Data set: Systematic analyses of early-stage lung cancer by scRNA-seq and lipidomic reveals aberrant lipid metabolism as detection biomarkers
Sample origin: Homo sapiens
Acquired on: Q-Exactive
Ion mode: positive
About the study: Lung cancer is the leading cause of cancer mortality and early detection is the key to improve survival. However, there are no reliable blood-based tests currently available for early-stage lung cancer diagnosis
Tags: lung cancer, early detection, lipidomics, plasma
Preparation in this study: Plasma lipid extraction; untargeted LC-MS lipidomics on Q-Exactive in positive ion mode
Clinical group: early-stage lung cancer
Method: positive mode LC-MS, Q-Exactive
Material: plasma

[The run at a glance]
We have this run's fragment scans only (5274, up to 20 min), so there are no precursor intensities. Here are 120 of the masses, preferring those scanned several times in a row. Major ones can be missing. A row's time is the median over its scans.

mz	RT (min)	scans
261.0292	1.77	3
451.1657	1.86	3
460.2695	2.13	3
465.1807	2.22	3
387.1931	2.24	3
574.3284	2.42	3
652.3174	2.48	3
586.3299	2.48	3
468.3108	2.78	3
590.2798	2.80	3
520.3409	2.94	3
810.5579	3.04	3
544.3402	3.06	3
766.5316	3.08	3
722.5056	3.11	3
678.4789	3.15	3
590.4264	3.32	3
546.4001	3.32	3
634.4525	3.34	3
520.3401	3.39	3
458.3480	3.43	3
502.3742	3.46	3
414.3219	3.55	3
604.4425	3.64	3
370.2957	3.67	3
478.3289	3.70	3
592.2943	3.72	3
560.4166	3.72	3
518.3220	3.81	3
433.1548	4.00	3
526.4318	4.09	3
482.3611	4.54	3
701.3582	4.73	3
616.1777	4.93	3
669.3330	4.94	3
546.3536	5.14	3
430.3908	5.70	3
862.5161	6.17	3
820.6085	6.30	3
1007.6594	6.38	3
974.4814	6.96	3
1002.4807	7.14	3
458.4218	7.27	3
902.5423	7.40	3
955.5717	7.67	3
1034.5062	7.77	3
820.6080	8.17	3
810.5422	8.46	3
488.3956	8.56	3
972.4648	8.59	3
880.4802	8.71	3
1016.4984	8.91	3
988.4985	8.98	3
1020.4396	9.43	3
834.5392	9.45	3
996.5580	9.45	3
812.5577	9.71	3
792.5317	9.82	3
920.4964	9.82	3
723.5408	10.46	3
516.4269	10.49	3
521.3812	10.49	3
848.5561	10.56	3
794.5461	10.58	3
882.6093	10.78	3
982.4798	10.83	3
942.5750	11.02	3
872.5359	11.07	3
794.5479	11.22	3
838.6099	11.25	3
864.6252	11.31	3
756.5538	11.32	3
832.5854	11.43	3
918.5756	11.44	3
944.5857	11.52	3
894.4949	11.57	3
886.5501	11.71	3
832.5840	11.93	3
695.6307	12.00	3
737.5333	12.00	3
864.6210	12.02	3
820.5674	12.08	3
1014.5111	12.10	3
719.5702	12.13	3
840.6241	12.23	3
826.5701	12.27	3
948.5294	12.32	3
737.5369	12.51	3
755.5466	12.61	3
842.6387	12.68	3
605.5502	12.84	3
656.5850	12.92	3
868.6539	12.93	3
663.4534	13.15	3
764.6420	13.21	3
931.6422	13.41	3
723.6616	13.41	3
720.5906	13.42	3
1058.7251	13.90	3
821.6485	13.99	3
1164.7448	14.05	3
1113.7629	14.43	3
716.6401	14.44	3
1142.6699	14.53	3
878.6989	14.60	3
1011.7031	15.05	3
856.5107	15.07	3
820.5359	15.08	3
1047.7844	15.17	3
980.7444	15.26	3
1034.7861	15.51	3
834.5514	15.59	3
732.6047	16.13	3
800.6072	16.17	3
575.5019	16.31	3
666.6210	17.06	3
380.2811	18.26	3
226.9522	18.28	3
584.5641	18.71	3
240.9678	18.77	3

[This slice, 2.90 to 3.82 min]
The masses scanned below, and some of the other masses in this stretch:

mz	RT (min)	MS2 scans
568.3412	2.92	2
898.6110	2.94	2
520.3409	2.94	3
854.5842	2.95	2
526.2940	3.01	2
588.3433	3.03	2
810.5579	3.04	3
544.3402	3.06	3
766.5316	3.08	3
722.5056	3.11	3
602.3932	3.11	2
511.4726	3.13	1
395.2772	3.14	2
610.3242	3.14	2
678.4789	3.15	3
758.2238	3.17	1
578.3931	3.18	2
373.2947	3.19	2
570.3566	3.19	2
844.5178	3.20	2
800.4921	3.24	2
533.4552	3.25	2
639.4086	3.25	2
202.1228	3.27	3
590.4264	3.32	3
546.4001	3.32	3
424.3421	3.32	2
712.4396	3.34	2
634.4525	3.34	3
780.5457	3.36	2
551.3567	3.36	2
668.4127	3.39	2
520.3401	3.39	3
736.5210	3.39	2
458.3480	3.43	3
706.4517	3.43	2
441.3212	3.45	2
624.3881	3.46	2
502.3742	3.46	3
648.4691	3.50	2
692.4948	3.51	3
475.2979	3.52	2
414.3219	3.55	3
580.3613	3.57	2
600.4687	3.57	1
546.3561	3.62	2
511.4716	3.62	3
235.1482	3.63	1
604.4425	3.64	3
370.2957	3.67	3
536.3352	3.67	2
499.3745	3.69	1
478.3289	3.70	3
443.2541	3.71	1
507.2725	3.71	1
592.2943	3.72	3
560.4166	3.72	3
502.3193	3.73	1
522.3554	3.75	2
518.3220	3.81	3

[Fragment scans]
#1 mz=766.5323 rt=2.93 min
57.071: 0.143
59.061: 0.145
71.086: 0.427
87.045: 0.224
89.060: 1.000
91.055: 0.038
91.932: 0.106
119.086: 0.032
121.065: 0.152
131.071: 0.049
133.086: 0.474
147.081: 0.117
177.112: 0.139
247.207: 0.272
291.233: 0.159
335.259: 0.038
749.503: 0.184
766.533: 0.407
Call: Tentatively CCCCCCCCCc1ccc(OCCOCCOCCOCCOCCOCCOCCOCCOCCOCCOCCOCCO)cc1 or a related isomer (C39H72O13, [M+NH4]+). Confidence 0.53. Likely class: Phenol ethers.
Peaks: 766.533 precursor | 291.233 C19H31O2+ | 247.207 C17H27O+ | 177.112 C8H17O4+ | 147.081 C10H11O+ | 133.086 C6H13O3+ | 131.071 C6H11O3+ | 121.065 C8H9O+ | 89.060 C4H9O2+ | 87.045 C4H7O2+ | 71.086 C5H11+ | 57.071 C4H9+
Structure candidates for C39H72O13 [M+NH4]+, most likely first: CCCCCCCCCc1ccc(OCCOCCOCCOCCOCCOCCOCCOCCOCCOCCOCCOCCO)cc1 0.34 | CCCCCCC(C)(C)c1ccc(OCCOCCOCCOCCOCCOCCOCCOCCOCCOCCOCCOCCO)cc1 0.10 | CCC(C)CCC(CC)c1ccc(OCCOCCOCCOCCOCCOCCOCCOCCOCCOCCOCCOCCO)cc1 0.06 | CCCCC(CCCC)c1ccc(OCCOCCOCCOCCOCCOCCOCCOCCOCCOCCOCCOCCO)cc1 0.03 | none of these 0.47

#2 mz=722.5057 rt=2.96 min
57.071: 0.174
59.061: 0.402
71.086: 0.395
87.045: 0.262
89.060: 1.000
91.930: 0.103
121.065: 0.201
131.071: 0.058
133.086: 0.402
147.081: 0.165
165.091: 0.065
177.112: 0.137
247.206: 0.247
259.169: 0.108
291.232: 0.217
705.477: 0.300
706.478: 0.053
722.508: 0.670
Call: Tentatively CCCCCCCCCc1ccc(OCCOCCOCCOCCOCCOCCOCCOCCOCCOCCOCCO)cc1 or a related isomer (C37H68O12, [M+NH4]+). Confidence 0.53. Likely class: Phenol ethers.
Peaks: 722.508 precursor | 291.232 C19H31O2+ | 259.169 C17H23O2+ | 247.206 C17H27O+ | 177.112 C8H17O4+ | 165.091 C10H13O2+ | 147.081 C10H11O+ | 133.086 C6H13O3+ | 131.071 C6H11O3+ | 121.065 C8H9O+ | 89.060 C4H9O2+ | 87.045 C4H7O2+ | 71.086 C5H11+ | 57.071 C4H9+
Structure candidates for C37H68O12 [M+NH4]+, most likely first: CCCCCCCCCc1ccc(OCCOCCOCCOCCOCCOCCOCCOCCOCCOCCOCCO)cc1 0.35 | CCCCCCC(C)(C)c1ccc(OCCOCCOCCOCCOCCOCCOCCOCCOCCOCCOCCO)cc1 0.11 | CCC(C)CCC(CC)c1ccc(OCCOCCOCCOCCOCCOCCOCCOCCOCCOCCOCCO)cc1 0.07 | none of these 0.47

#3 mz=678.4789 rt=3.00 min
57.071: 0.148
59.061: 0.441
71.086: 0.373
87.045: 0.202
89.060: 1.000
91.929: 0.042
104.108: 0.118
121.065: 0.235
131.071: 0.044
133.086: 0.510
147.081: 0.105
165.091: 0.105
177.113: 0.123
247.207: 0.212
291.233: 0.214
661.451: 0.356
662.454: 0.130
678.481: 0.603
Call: Ion C35H68NO11+, likely [M+NH4]+ of C35H64O11; structure open. Confidence 0.94. Likely class: Phenol ethers.
Peaks: 678.481 precursor | 661.451 C35H65O11+ (loss of NH3) | 291.233 C19H31O2+ | 247.207 C17H27O+ | 177.113 C8H17O4+ | 165.091 C10H13O2+ | 147.081 C10H11O+ | 133.086 C6H13O3+ | 131.071 C6H11O3+ | 121.065 C8H9O+ | 89.060 C4H9O2+ | 87.045 C4H7O2+ | 71.086 C5H11+ | 57.071 C4H9+
Structure candidates for C35H64O11 [M+NH4]+, most likely first: CCCCCCCCCc1ccc(OCCOCCOCCOCCOCCOCCOCCOCCOCCOCCO)cc1 0.29 | CCCCCCC(C)(C)c1ccc(OCCOCCOCCOCCOCCOCCOCCOCCOCCOCCO)cc1 0.14 | CC(C)C(C)CC(C)(C)c1ccc(OCCOCCOCCOCCOCCOCCOCCOCCOCCOCCO)cc1 0.06 | CC(C)CCCCCCc1ccc(OCCOCCOCCOCCOCCOCCOCCOCCOCCOCCO)cc1 0.03 | none of these 0.48

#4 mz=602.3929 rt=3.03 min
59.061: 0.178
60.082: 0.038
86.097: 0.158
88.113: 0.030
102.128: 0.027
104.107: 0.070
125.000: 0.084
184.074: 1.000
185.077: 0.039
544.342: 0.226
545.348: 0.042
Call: Fragments with one fitting formula: 104.107 C5H14NO+, 86.097 C5H12N+, 59.061 C2H7N2+.

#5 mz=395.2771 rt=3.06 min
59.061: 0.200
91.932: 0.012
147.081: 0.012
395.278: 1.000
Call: The ion is C21H40NaO5+. This ion alone may not settle the call.

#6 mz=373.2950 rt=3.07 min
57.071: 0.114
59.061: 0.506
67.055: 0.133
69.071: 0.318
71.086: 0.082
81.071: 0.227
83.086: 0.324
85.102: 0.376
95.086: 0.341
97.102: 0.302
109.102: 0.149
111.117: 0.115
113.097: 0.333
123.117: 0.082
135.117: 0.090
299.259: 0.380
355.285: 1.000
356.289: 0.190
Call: Tentatively the lipid MG 18:1;O (C21H40O5, [M+H]+). Confidence 0.76.
Peaks: 355.285 C21H39O4+ (loss of H2O) | 299.259 C18H35O3+ (loss of C3H6O2) | 135.117 C10H15+ | 123.117 C9H15+ | 113.097 C7H13O+ | 111.117 C8H15+ | 109.102 C8H13+ | 97.102 C7H13+ | 95.086 C7H11+ | 85.102 C6H13+ | 83.086 C6H11+ | 81.071 C6H9+ | 71.086 C5H11+ | 69.071 C5H9+ | 67.055 C5H7+ | 57.071 C4H9+

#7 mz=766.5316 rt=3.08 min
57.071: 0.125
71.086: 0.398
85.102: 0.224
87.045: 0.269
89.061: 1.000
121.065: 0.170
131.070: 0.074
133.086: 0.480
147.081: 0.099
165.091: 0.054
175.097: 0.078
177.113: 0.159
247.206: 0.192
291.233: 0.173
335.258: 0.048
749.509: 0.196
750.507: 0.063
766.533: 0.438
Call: Tentatively CCCCCCCCCc1ccc(OCCOCCOCCOCCOCCOCCOCCOCCOCCOCCOCCOCCO)cc1 or a related isomer (C39H72O13, [M+NH4]+). Confidence 0.52.
Peaks: 766.533 precursor | 750.507 C38H72NO13+ (loss of CH4) | 749.509 C39H73O13+ (loss of NH3) | 335.258 C21H35O3+ | 291.233 C19H31O2+ | 247.206 C17H27O+ | 177.113 C8H17O4+ | 175.097 C8H15O4+ | 165.091 C10H13O2+ | 147.081 C10H11O+ | 133.086 C6H13O3+ | 131.070 C6H11O3+ | 121.065 C8H9O+ | 89.061 C4H9O2+ | 87.045 C4H7O2+ | 85.102 C6H13+ | 71.086 C5H11+ | 57.071 C4H9+
Structure candidates for C39H72O13 [M+NH4]+, most likely first: CCCCCCCCCc1ccc(OCCOCCOCCOCCOCCOCCOCCOCCOCCOCCOCCOCCO)cc1 0.33 | CCCCCCC(C)(C)c1ccc(OCCOCCOCCOCCOCCOCCOCCOCCOCCOCCOCCOCCO)cc1 0.04 | none of these 0.63

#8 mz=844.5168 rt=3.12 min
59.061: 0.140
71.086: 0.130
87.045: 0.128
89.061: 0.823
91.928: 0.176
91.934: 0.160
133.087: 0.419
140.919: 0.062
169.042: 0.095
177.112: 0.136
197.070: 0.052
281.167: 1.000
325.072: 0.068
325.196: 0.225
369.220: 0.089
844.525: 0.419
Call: Fragments with one fitting formula: 89.061 C4H9O2+, 87.045 C4H7O2+, 71.086 C5H11+, 59.061 C2H7N2+. Possible markers: 89.061 (polyethylene glycol unit).

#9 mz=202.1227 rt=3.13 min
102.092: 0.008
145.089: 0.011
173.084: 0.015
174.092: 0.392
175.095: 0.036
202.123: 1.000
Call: [M+H]+ of C13H15NO; best candidate, uncertain: 6-ethoxy-2,4-dimethylquinoline, CCOc1ccc2nc(C)cc(C)c2c1. Confidence 0.67.
Peaks: 202.123 precursor | 174.092 C11H12NO+ (loss of C2H4)
Structure candidates for C13H15NO [M+H]+, most likely first: 6-ethoxy-2,4-dimethylquinoline, CCOc1ccc2nc(C)cc(C)c2c1 0.67 | none of these 0.33

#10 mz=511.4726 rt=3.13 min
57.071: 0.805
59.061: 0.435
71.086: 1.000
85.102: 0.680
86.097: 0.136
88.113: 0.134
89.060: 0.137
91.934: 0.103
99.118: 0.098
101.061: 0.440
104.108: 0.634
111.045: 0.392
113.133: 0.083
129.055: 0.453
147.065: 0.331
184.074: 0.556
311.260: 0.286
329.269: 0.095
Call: Fragments with one fitting formula: 113.133 C8H17+, 104.108 C5H14NO+, 99.118 C7H15+, 89.060 C4H9O2+, 88.113 C5H14N+, 86.097 C5H12N+, 85.102 C6H13+, 71.086 C5H11+, 59.061 C2H7N2+, 57.071 C4H9+. Possible markers: 104.108 (choline).

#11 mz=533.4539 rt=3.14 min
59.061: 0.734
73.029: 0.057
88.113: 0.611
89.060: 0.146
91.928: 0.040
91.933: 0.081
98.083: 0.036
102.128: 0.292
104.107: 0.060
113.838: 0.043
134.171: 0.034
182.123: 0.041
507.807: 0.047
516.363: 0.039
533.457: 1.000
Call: The ion is C32H62NaO4+. This ion alone may not settle the call. Much of the strong signal is not assigned to this ion.

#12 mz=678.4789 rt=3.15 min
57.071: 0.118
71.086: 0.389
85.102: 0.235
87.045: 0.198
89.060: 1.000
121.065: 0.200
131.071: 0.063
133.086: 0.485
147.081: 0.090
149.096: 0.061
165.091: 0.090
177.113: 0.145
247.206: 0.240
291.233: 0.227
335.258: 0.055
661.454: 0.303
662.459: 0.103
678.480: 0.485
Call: Ion C35H68NO11+, likely [M+NH4]+ of C35H64O11; structure open. Confidence 0.97. Likely class: Phenol ethers.
Peaks: 678.480 precursor | 661.454 C35H65O11+ (loss of NH3) | 335.258 C21H35O3+ | 291.233 C19H31O2+ | 247.206 C17H27O+ | 177.113 C8H17O4+ | 165.091 C10H13O2+ | 149.096 C10H13O+ | 147.081 C10H11O+ | 133.086 C6H13O3+ | 131.071 C6H11O3+ | 121.065 C8H9O+ | 89.060 C4H9O2+ | 87.045 C4H7O2+ | 85.102 C6H13+ | 71.086 C5H11+ | 57.071 C4H9+
Structure candidates for C35H64O11 [M+NH4]+, most likely first: CCCCCCCCCc1ccc(OCCOCCOCCOCCOCCOCCOCCOCCOCCOCCO)cc1 0.29 | CCCCCCC(C)(C)c1ccc(OCCOCCOCCOCCOCCOCCOCCOCCOCCOCCO)cc1 0.14 | CC(C)C(C)CC(C)(C)c1ccc(OCCOCCOCCOCCOCCOCCOCCOCCOCCOCCO)cc1 0.06 | CC(C)CCCCCCc1ccc(OCCOCCOCCOCCOCCOCCOCCOCCOCCOCCO)cc1 0.03 | none of these 0.48

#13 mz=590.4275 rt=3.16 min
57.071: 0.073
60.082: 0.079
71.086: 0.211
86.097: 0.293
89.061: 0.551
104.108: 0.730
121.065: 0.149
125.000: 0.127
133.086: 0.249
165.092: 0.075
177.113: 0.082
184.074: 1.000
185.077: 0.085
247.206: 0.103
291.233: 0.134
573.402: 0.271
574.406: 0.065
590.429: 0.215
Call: Neutral losses: NH3 to 573.402. Fragments with one fitting formula: 104.108 C5H14NO+, 89.061 C4H9O2+, 86.097 C5H12N+, 71.086 C5H11+, 60.082 C3H10N+, 57.071 C4H9+. Possible markers: 104.108 (choline), 89.061 (polyethylene glycol unit).

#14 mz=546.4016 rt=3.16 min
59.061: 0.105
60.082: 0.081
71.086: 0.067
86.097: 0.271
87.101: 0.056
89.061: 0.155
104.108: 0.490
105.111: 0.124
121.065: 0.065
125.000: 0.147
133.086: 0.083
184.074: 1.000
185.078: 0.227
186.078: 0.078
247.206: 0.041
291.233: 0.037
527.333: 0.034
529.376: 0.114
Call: Neutral losses: NH3 to 529.376. Fragments with one fitting formula: 104.108 C5H14NO+, 89.061 C4H9O2+, 86.097 C5H12N+, 71.086 C5H11+, 60.082 C3H10N+, 59.061 C2H7N2+. Possible markers: 104.108 (choline), 89.061 (polyethylene glycol unit).

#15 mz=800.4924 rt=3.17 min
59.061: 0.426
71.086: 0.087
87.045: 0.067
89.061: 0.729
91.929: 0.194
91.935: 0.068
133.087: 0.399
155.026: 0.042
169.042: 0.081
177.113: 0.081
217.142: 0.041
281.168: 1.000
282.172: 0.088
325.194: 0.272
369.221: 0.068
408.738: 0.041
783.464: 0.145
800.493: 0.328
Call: Fragments with one fitting formula: 89.061 C4H9O2+, 87.045 C4H7O2+, 71.086 C5H11+, 59.061 C2H7N2+. Possible markers: 89.061 (polyethylene glycol unit).

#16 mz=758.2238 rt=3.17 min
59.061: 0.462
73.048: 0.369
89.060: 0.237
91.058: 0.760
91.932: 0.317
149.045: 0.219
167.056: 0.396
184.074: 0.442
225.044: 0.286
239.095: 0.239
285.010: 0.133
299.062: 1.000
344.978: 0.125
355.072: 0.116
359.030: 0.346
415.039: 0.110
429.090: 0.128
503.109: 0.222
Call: Reads as siloxane background ion. Confidence 0.95.

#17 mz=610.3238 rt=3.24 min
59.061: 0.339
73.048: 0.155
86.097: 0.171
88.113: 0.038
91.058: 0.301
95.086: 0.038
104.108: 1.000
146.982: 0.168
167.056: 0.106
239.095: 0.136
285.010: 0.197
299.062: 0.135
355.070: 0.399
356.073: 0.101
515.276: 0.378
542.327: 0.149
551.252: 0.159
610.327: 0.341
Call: Neutral losses: C3H9N to 551.252. Fragments with one fitting formula: 104.108 C5H14NO+, 86.097 C5H12N+, 59.061 C2H7N2+. Possible markers: 104.108 (choline), 86.097 (leucine or isoleucine immonium).

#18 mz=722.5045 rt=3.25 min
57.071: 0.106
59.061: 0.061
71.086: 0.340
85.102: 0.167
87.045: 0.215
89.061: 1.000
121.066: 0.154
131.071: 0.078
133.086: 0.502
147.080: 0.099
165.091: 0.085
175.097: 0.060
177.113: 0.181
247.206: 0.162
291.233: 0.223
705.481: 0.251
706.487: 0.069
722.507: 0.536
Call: Tentatively CCCCCCCCCc1ccc(OCCOCCOCCOCCOCCOCCOCCOCCOCCOCCOCCO)cc1 or a related isomer (C37H68O12, [M+NH4]+). Confidence 0.52. Likely class: Phenol ethers.
Peaks: 722.507 precursor | 705.481 C37H69O12+ (loss of NH3) | 291.233 C19H31O2+ | 247.206 C17H27O+ | 177.113 C8H17O4+ | 175.097 C8H15O4+ | 165.091 C10H13O2+ | 147.080 C10H11O+ | 133.086 C6H13O3+ | 131.071 C6H11O3+ | 121.066 C8H9O+ | 89.061 C4H9O2+ | 87.045 C4H7O2+ | 85.102 C6H13+ | 71.086 C5H11+ | 57.071 C4H9+
Structure candidates for C37H68O12 [M+NH4]+, most likely first: CCCCCCCCCc1ccc(OCCOCCOCCOCCOCCOCCOCCOCCOCCOCCOCCO)cc1 0.37 | CCCCCCC(C)(C)c1ccc(OCCOCCOCCOCCOCCOCCOCCOCCOCCOCCOCCO)cc1 0.11 | CCC(C)CCC(CC)c1ccc(OCCOCCOCCOCCOCCOCCOCCOCCOCCOCCOCCO)cc1 0.06 | none of these 0.46

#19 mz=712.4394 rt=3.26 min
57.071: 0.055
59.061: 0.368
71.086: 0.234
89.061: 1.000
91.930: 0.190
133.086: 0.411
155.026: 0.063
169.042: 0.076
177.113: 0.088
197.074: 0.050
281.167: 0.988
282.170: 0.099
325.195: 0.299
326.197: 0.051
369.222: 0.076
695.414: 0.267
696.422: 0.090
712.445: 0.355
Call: Neutral losses: NH3 to 695.414. Fragments with one fitting formula: 89.061 C4H9O2+, 71.086 C5H11+, 59.061 C2H7N2+, 57.071 C4H9+. Possible markers: 89.061 (polyethylene glycol unit).

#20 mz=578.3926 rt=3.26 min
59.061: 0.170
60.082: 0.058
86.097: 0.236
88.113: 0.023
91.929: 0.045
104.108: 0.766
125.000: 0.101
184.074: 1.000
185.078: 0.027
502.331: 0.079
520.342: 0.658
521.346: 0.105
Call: Fragments with one fitting formula: 104.108 C5H14NO+, 86.097 C5H12N+, 60.082 C3H10N+, 59.061 C2H7N2+. Possible markers: 104.108 (choline).

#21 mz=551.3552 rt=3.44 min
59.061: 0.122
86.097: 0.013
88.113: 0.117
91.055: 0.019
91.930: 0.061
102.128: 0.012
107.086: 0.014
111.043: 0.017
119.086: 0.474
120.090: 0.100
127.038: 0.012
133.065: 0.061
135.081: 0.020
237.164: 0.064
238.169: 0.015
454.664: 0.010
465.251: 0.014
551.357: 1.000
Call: [M+Na]+ of C29H52O8; best candidate, uncertain: CCCCCCCCCc1ccc(OCCOCCOCCOCCOCCOCCOCCO)cc1. This ion alone may not settle the call. Confidence 0.50.
Peaks: 551.357 precursor | 135.081 C9H11O+ | 133.065 C9H9O+ | 119.086 C9H11+

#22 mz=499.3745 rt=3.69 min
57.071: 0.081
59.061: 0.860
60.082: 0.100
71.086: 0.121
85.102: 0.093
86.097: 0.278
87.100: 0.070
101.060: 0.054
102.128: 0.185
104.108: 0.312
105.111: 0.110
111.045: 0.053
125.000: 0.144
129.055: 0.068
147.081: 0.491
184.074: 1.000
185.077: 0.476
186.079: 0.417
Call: Fragments with one fitting formula: 104.108 C5H14NO+, 102.128 C6H16N+, 86.097 C5H12N+, 85.102 C6H13+, 71.086 C5H11+, 60.082 C3H10N+, 59.061 C2H7N2+, 57.071 C4H9+. Possible markers: 104.108 (choline).

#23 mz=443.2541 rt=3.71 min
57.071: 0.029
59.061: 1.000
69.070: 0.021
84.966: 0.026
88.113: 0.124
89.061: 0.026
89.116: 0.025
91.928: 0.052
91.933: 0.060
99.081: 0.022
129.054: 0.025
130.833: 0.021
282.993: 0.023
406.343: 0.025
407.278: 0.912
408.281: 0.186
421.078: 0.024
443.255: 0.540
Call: Neutral losses: HCl to 407.278. Fragments with one fitting formula: 88.113 C5H14N+, 59.061 C2H7N2+.

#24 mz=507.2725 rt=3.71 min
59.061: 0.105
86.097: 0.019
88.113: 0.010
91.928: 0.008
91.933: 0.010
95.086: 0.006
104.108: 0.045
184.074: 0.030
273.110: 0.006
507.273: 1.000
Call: Fragments with one fitting formula: 104.108 C5H14NO+, 95.086 C7H11+, 88.113 C5H14N+, 86.097 C5H12N+, 59.061 C2H7N2+. Possible markers: 104.108 (choline).

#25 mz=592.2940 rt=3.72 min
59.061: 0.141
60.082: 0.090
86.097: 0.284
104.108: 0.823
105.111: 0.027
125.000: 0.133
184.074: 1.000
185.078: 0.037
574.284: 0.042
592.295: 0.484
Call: Fragments with one fitting formula: 104.108 C5H14NO+, 86.097 C5H12N+, 60.082 C3H10N+, 59.061 C2H7N2+. Possible markers: 104.108 (choline).

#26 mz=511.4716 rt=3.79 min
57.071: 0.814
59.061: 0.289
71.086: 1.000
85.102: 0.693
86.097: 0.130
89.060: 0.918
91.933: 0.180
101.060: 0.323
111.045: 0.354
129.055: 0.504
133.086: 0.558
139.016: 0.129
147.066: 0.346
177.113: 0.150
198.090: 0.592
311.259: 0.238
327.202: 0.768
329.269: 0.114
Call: Fragments with one fitting formula: 89.060 C4H9O2+, 86.097 C5H12N+, 85.102 C6H13+, 71.086 C5H11+, 59.061 C2H7N2+, 57.071 C4H9+. Possible markers: 89.060 (polyethylene glycol unit).

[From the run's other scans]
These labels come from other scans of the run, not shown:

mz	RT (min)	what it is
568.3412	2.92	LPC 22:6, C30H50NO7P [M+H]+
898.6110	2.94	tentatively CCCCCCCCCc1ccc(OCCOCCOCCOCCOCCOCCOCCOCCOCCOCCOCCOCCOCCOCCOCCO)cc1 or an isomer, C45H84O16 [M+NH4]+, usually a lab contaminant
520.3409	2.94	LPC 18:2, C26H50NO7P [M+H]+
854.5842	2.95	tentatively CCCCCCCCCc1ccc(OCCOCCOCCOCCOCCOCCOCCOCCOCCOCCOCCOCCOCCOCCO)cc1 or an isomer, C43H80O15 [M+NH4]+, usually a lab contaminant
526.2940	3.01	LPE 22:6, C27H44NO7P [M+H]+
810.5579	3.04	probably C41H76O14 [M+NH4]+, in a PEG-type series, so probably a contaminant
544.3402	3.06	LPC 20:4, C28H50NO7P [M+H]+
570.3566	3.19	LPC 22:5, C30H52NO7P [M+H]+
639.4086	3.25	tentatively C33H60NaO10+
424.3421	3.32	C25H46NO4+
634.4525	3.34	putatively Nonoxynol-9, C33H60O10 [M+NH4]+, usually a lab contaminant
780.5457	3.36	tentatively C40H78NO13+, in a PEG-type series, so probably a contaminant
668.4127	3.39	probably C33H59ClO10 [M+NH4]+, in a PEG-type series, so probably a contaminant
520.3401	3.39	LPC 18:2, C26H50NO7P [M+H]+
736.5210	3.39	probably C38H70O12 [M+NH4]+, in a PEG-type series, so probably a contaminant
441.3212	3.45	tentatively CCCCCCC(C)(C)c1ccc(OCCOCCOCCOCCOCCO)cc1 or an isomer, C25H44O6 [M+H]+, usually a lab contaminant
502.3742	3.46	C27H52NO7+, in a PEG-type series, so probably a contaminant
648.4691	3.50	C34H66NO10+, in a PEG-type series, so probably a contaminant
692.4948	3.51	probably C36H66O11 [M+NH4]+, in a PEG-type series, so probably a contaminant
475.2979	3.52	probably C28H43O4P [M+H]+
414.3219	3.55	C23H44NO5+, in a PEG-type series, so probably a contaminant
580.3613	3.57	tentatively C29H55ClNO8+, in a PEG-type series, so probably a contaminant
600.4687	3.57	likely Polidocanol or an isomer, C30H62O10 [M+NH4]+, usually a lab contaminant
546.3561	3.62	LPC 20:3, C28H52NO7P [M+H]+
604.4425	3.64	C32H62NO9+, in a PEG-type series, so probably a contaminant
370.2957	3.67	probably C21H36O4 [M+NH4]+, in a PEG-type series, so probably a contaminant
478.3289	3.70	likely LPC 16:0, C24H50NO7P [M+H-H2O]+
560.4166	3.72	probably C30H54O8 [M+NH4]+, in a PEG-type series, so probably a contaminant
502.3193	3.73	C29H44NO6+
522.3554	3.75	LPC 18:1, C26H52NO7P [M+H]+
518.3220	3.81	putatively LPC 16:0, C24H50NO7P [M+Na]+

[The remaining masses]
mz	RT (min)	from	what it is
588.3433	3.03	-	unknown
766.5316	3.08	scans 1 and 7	tentatively CCCCCCCCCc1ccc(OCCOCCOCCOCCOCCOCCOCCOCCOCCOCCOCCOCCO)cc1 or an isomer, C39H72O13 [M+NH4]+, usually a lab contaminant
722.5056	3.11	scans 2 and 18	tentatively CCCCCCCCCc1ccc(OCCOCCOCCOCCOCCOCCOCCOCCOCCOCCOCCO)cc1 or an isomer, C37H68O12 [M+NH4]+, usually a lab contaminant
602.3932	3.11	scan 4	unknown
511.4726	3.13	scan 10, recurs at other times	unknown (perhaps background, or a peak's tail)
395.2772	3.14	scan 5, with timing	probably [M+Na]+ of the molecule that gives 373.2947 (tentatively MG 18:1;O)
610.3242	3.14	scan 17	unknown
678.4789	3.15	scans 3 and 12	probably C35H64O11 [M+NH4]+, in a PEG-type series, so probably a contaminant
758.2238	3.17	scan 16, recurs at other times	probably a siloxane background ion (perhaps background, or a peak's tail)
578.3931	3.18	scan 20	unknown
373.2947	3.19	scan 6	tentatively MG 18:1;O, C21H40O5 [M+H]+
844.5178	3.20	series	probably a PEG-type polymer or detergent, one of a series with steps of C2H4O
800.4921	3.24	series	probably a PEG-type polymer or detergent, one of a series with steps of C2H4O
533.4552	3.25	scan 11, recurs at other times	probably C32H62NaO4+ (the spectrum may be mixed) (perhaps background, or a peak's tail)
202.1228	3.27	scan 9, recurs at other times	tentatively 6-ethoxy-2,4-dimethylquinoline, C13H15NO [M+H]+ (perhaps background, or a peak's tail)
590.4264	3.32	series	probably a PEG-type polymer or detergent, one of a series with steps of C2H4O
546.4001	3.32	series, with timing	probably [M+NH4]+ of the molecule that gives 551.3567 (tentatively CCCCCCCCCc1ccc(OCCOCCOCCOCCOCCOCCOCCO)cc1), usually a lab contaminant
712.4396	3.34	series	probably a PEG-type polymer or detergent, one of a series with steps of C2H4O
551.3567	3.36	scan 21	tentatively CCCCCCCCCc1ccc(OCCOCCOCCOCCOCCOCCOCCO)cc1, C29H52O8 [M+Na]+, usually a lab contaminant
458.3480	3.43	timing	probably [M+NH4]+ of the molecule that gives 441.3212 (tentatively CCCCCCC(C)(C)c1ccc(OCCOCCOCCOCCOCCO)cc1 or an isomer), usually a lab contaminant
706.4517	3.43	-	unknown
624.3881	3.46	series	probably a PEG-type polymer or detergent, one of a series with steps of C2H4O
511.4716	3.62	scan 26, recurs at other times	unknown (perhaps background, or a peak's tail)
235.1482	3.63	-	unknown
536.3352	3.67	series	probably a PEG-type polymer or detergent, one of a series with steps of C2H4O
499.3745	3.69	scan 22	unknown
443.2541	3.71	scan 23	unknown
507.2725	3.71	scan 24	unknown
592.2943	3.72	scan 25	unknown

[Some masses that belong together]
- At 3.19 min, 2 masses probably come from one molecule, tentatively MG 18:1;O (C21H40O5): 373.2947 [M+H]+ and 395.2772 [M+Na]+.
- At 3.36 min, 2 masses probably come from one molecule, tentatively CCCCCCCCCc1ccc(OCCOCCOCCOCCOCCOCCOCCO)cc1 (C29H52O8), usually a lab contaminant: 551.3567 [M+Na]+ and 546.4001 [M+NH4]+.
- At 3.45 min, 2 masses probably come from one molecule, tentatively CCCCCCC(C)(C)c1ccc(OCCOCCOCCOCCOCCO)cc1 or an isomer (C25H44O6), usually a lab contaminant: 441.3212 [M+H]+ and 458.3480 [M+NH4]+.